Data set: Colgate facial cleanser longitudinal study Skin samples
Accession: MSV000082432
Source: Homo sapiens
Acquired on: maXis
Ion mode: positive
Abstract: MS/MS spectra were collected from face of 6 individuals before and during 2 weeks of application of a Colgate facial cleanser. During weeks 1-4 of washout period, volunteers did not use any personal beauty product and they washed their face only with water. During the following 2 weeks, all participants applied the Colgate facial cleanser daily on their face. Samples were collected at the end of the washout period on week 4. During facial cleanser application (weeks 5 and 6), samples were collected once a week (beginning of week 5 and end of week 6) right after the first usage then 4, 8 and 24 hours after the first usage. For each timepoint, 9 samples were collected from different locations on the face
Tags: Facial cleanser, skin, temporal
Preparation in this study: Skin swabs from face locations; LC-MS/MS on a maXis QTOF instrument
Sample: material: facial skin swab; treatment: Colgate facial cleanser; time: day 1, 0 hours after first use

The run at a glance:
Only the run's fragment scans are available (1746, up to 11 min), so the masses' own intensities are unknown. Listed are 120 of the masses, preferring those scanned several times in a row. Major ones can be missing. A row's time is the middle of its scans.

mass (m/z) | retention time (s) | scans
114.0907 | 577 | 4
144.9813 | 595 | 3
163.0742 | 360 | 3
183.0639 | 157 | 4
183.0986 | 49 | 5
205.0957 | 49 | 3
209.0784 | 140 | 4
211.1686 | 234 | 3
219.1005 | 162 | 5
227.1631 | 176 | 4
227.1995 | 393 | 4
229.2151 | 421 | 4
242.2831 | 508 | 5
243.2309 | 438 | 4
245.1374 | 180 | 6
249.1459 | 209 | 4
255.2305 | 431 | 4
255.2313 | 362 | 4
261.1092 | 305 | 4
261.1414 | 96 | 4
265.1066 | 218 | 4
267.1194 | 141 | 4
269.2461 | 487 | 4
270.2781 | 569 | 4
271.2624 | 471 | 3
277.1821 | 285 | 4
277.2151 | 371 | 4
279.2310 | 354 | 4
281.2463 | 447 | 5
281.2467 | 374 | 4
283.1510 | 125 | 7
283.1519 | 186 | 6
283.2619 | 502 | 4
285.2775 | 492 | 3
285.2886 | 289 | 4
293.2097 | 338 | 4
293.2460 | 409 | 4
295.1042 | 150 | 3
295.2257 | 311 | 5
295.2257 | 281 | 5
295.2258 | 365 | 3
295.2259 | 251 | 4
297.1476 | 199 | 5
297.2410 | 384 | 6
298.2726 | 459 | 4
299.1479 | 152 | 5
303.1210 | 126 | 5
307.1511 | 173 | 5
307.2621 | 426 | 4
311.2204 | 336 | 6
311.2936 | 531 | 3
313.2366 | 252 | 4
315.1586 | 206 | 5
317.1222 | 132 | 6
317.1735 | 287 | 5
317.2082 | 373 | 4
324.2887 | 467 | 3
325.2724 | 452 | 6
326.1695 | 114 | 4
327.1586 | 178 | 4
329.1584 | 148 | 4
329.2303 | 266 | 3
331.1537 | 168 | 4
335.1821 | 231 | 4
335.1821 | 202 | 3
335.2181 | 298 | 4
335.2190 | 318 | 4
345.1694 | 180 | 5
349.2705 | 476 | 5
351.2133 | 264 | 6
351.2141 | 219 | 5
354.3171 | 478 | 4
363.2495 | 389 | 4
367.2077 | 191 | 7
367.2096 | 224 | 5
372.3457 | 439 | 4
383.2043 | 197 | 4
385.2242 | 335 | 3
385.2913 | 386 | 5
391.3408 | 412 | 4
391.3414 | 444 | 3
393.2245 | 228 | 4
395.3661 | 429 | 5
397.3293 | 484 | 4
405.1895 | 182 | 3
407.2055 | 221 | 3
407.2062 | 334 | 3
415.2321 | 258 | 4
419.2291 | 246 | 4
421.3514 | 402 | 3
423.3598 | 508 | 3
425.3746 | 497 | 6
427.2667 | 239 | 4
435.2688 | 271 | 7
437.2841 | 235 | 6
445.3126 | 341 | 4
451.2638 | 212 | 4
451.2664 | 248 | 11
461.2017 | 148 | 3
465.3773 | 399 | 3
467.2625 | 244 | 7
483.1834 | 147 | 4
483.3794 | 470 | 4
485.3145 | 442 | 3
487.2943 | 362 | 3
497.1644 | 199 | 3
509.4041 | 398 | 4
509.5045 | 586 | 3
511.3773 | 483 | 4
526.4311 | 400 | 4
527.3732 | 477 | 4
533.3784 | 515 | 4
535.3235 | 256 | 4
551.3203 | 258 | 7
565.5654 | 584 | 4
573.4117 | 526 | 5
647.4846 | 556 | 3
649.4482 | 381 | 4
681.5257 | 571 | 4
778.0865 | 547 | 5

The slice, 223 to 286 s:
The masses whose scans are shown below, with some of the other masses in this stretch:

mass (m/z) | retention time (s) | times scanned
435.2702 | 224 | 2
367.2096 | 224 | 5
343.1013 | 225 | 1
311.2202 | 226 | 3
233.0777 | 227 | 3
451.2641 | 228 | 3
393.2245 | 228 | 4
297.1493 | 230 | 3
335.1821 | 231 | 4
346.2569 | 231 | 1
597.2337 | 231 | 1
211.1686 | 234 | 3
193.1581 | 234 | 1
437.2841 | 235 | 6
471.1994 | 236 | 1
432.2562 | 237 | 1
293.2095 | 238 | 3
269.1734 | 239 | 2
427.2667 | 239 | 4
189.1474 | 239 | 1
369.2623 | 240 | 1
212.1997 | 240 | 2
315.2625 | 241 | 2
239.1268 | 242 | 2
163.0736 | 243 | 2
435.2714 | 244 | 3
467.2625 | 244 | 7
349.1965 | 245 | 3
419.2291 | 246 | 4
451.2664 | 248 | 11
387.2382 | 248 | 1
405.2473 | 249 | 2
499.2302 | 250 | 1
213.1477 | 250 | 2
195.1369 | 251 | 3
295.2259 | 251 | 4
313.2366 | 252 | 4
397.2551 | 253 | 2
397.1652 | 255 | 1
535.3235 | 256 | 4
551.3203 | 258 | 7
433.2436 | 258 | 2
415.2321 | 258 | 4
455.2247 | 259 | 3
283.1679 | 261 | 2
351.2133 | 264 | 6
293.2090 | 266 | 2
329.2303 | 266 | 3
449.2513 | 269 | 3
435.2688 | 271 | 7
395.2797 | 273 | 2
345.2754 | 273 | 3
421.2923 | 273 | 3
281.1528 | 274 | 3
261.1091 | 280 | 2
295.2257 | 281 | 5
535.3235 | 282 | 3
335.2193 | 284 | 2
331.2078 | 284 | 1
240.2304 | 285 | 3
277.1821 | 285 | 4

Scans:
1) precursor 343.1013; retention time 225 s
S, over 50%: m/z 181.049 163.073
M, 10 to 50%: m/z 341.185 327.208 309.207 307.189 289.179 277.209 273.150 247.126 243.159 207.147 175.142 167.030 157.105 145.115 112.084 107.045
Precursor loses C6H10O5 to 181.049. No formula scored well. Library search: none.

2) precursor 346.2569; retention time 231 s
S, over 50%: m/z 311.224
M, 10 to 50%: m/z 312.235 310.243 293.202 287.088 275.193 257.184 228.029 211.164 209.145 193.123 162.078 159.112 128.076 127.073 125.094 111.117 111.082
Tentative composition C18H36NO5+. This scan alone may not settle the call. Some main peaks are unassigned, so the spectrum may be mixed.

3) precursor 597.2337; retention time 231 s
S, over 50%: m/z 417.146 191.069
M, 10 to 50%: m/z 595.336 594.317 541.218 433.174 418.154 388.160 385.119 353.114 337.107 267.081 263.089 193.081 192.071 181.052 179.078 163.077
Tentative composition C32H37O11+. This scan alone may not settle the call.

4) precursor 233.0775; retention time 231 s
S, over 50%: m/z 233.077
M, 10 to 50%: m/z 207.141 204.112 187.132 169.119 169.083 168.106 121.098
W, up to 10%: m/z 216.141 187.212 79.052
Tentative composition C11H14NaO4+. This scan alone may not settle the call.

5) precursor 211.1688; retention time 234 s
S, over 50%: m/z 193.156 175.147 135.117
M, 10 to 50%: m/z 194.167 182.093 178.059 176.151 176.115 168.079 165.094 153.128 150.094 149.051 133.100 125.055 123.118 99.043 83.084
Likely formula C13H22O2 ([M+H]+, ion C13H23O2+).

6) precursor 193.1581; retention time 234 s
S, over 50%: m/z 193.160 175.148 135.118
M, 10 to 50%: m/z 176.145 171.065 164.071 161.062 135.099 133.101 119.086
Elutes with scan 5, and the two masses fit one molecule, C13H22O2, as [M+H]+ there and [M+H-H2O]+ here. So this ion is probably C13H21O+.
Assigned peaks:
  m/z 119.086 C9H11+
  m/z 133.101 C10H13+
  m/z 135.118 C10H15+
  m/z 175.148 C13H19+
  m/z 193.160 precursor
Candidates for C13H20O [M+H]+, with the chance of each:
  1-(3-methyl-6-prop-1-en-2-ylcyclohex-2-en-1-yl)propan-2-one, C=C(C)C1CCC(C)=CC1CC(C)=O, p=8%
  Ionone, CC(=O)C=CC1C(C)=CCCC1(C)C, p=4%
  none of these, p=88%

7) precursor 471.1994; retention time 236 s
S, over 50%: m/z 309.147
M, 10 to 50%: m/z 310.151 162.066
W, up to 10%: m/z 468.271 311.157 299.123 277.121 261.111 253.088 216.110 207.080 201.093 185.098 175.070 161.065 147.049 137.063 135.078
Likely formula C26H30O8 ([M+H]+, ion C26H31O8+). This scan alone may not settle the call.
Assigned peaks:
  m/z 309.147 C20H21O3+

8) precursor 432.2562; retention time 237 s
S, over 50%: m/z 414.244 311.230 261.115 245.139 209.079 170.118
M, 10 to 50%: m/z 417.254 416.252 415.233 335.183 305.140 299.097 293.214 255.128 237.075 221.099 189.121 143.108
Precursor loses H2O to 414.244. Low-mass fragments fit 143.108 C8H15O2+. No formula scored well. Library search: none.

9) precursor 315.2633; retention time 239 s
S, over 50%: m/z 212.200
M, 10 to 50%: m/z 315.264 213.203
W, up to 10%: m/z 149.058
Tentatively 2-[3-(decanoylamino)propyl-dimethylazaniumyl]acetate, CCCCCCCCCC(=O)NCCC[N+](C)(C)CC(=O)[O-] (C17H34N2O3, [M+H]+).
Assigned peaks:
  m/z 212.200 C13H26NO+
  m/z 315.264 precursor
Candidates for C17H34N2O3 [M+H]+, with the chance of each:
  2-[3-(decanoylamino)propyl-dimethylazaniumyl]acetate, CCCCCCCCCC(=O)NCCC[N+](C)(C)CC(=O)[O-], p=54%
  none of these, p=46%

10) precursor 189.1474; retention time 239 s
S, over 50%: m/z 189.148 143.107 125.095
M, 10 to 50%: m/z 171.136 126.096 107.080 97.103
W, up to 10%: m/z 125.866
Likely formula C10H20O3 ([M+H]+, ion C10H21O3+). This scan alone may not settle the call.
Assigned peaks:
  m/z 125.095 C8H13O+
  m/z 143.107 C8H15O2+
  m/z 189.148 precursor
Candidates for C10H20O3 [M+H]+, with the chance of each:
  ethyl 8-hydroxyoctanoate, CCOC(=O)CCCCCCCO, p=8%
  r-ethyl-3-hydroxyoctanoate, CCCCCC(O)CC(=O)OCC, p=8%
  ethyl 6-hydroxyoctanoate, CCOC(=O)CCCCC(O)CC, p=5%
  ethyl 7-hydroxyoctanoate, CCOC(=O)CCCCCC(C)O (in silico), p=3%
  none of these, p=76%

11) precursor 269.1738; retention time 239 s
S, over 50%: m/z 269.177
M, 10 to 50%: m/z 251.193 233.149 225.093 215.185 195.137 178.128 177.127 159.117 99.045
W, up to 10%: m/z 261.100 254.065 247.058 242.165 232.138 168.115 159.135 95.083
Likely formula C15H24O4 ([M+H]+, ion C15H25O4+).

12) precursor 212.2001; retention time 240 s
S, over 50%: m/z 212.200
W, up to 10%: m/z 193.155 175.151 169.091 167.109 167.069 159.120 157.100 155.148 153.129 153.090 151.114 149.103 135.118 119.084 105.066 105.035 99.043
Tentative composition C13H26NO+. This scan alone may not settle the call.

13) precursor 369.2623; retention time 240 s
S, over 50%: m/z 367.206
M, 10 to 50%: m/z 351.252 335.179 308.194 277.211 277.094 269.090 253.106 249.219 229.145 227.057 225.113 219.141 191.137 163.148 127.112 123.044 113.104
Tentative composition C21H37O5+. Some main peaks are unassigned, so the spectrum may be mixed.

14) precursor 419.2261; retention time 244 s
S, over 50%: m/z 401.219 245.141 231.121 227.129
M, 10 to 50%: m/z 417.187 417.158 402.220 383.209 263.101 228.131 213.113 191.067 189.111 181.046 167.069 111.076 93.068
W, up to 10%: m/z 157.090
Tentative composition C20H35O9+.
Assigned peaks:
  m/z 93.068 C7H9+
  m/z 189.111 C9H17O4+
  m/z 213.113 C11H17O4+
  m/z 227.129 C12H19O4+
  m/z 231.121 C11H19O5+
  m/z 401.219 C20H33O8+

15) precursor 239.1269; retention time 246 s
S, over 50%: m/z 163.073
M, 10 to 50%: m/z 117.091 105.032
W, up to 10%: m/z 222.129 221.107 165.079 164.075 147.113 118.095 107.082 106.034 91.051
The ion is C13H19O4+. This scan alone may not settle the call. Some main peaks are unassigned, so the spectrum may be mixed.

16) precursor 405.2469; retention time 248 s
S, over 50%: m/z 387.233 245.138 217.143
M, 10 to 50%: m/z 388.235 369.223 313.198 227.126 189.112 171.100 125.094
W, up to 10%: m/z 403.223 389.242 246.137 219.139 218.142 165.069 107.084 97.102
The ion is C20H37O8+. Likely class: Fatty Acyls.
Assigned peaks:
  m/z 97.102 C7H13+
  m/z 165.069 C13H9+
  m/z 171.100 C9H15O3+
  m/z 189.112 C9H17O4+
  m/z 217.143 C11H21O4+
  m/z 219.139 C14H19O2+
  m/z 227.126 C12H19O4+
  m/z 245.138 C12H21O5+
  m/z 313.198 C17H29O5+

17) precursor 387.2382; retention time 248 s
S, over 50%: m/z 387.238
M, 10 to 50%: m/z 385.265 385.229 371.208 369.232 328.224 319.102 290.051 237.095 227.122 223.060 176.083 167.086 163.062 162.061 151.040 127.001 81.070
The ion is C20H35O7+. This ion alone may not settle the call. Some main peaks are unassigned, so the spectrum may be mixed.

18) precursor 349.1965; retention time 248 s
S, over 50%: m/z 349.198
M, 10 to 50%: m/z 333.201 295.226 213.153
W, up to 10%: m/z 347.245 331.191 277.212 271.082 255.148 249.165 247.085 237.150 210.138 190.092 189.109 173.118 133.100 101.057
Tentative composition C18H30NaO5+. This scan alone may not settle the call.

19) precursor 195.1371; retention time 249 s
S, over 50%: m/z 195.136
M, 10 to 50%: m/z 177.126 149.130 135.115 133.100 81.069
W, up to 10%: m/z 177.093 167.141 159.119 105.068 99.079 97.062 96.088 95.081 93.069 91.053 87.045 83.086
Precursor loses H2O to 177.126, CO to 167.141, C2H4O2 to 135.115. Low-mass fragments fit 87.045 C4H7O2+, 83.086 C6H11+. No formula scored well. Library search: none.

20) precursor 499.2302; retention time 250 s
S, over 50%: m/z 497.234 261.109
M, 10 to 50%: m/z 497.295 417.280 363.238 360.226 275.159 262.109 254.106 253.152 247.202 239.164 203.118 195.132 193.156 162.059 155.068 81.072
Tentative composition C26H36NaO8+. This scan alone may not settle the call. Some main peaks are unassigned, so the spectrum may be mixed.

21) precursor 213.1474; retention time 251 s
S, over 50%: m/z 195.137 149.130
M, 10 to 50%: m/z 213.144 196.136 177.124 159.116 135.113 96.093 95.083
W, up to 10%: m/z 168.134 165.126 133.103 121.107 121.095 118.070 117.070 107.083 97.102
Likely formula C12H20O3 ([M+H]+, ion C12H21O3+). This scan alone may not settle the call.
Assigned peaks:
  m/z 97.102 C7H13+
  m/z 117.070 C9H9+
  m/z 159.116 C12H15+
  m/z 195.137 C12H19O2+

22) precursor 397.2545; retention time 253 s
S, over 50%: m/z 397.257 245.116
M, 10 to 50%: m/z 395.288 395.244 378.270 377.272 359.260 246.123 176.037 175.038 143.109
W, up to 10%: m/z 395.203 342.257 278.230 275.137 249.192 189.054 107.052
Tentative composition C20H38NaO6+. This ion alone may not settle the call.

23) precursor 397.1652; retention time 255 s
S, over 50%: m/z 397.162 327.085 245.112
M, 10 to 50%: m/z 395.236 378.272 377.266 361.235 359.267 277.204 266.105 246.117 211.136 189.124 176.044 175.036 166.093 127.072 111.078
Tentative composition C23H25O6+. This scan alone may not settle the call. Some main peaks are unassigned, so the spectrum may be mixed.

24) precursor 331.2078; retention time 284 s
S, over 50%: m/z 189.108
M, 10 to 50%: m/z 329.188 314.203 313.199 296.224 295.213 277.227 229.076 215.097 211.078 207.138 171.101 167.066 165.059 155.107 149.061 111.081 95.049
No formula scored well. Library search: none.

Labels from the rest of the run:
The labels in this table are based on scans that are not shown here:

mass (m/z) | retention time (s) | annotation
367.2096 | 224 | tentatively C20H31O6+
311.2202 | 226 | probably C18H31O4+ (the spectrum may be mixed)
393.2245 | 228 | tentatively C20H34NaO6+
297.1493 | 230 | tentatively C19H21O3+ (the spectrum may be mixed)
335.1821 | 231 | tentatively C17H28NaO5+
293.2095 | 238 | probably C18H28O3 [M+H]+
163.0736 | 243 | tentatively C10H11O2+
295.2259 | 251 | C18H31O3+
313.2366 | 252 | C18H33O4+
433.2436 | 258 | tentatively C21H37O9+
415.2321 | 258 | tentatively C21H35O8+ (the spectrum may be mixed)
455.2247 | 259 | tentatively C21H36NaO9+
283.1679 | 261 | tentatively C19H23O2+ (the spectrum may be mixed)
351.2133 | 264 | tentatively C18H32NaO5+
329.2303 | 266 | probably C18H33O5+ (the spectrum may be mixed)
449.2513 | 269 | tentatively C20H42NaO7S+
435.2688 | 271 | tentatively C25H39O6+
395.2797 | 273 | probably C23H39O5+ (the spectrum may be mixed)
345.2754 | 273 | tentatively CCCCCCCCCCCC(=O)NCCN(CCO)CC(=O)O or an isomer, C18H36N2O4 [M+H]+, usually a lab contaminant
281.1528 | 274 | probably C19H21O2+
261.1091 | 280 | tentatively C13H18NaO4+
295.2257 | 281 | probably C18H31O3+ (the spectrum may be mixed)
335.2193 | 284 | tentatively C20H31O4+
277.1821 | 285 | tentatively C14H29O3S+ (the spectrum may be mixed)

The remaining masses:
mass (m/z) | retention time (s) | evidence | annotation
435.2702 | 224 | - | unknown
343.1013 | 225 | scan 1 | unknown
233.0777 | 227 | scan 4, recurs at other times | tentatively C11H14NaO4+ (perhaps background, or a peak's tail)
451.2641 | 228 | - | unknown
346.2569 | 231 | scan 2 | tentatively C18H36NO5+ (the spectrum may be mixed)
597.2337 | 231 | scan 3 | tentatively C32H37O11+
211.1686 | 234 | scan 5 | probably C13H22O2 [M+H]+
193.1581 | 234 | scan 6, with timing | probably [M+H-H2O]+ of the molecule that gives 211.1686 (C13H22O2)
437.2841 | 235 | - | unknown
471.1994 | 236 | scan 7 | probably C26H30O8 [M+H]+
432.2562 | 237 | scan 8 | unknown
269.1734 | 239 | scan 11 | probably C15H24O4 [M+H]+
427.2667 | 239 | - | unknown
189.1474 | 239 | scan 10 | probably C10H20O3 [M+H]+
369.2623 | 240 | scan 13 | tentatively C21H37O5+ (the spectrum may be mixed)
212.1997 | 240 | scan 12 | tentatively C13H26NO+
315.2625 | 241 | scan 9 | tentatively 2-[3-(decanoylamino)propyl-dimethylazaniumyl]acetate, C17H34N2O3 [M+H]+, usually a lab contaminant
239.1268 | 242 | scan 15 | probably C13H19O4+ (the spectrum may be mixed)
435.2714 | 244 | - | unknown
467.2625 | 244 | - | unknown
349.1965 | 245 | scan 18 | tentatively C18H30NaO5+
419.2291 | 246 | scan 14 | tentatively C20H35O9+
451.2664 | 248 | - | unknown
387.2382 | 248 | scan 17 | probably C20H35O7+ (the spectrum may be mixed)
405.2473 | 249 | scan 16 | C20H37O8+
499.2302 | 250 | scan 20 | tentatively C26H36NaO8+ (the spectrum may be mixed)
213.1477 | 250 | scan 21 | probably C12H20O3 [M+H]+
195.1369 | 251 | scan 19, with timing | probably [M+H-H2O]+ of the molecule that gives 213.1477 (C12H20O3)
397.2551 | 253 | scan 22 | tentatively C20H38NaO6+
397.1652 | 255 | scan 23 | tentatively C23H25O6+ (the spectrum may be mixed)
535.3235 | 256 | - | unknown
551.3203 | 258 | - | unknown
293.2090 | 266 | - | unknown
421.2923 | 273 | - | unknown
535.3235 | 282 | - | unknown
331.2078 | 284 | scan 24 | unknown
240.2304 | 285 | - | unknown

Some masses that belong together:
- At 234 s, 2 masses probably come from one molecule, C13H22O2: 211.1686 [M+H]+ and 193.1581 [M+H-H2O]+.
- At 250 s, 2 masses probably come from one molecule, C12H20O3: 213.1477 [M+H]+ and 195.1369 [M+H-H2O]+.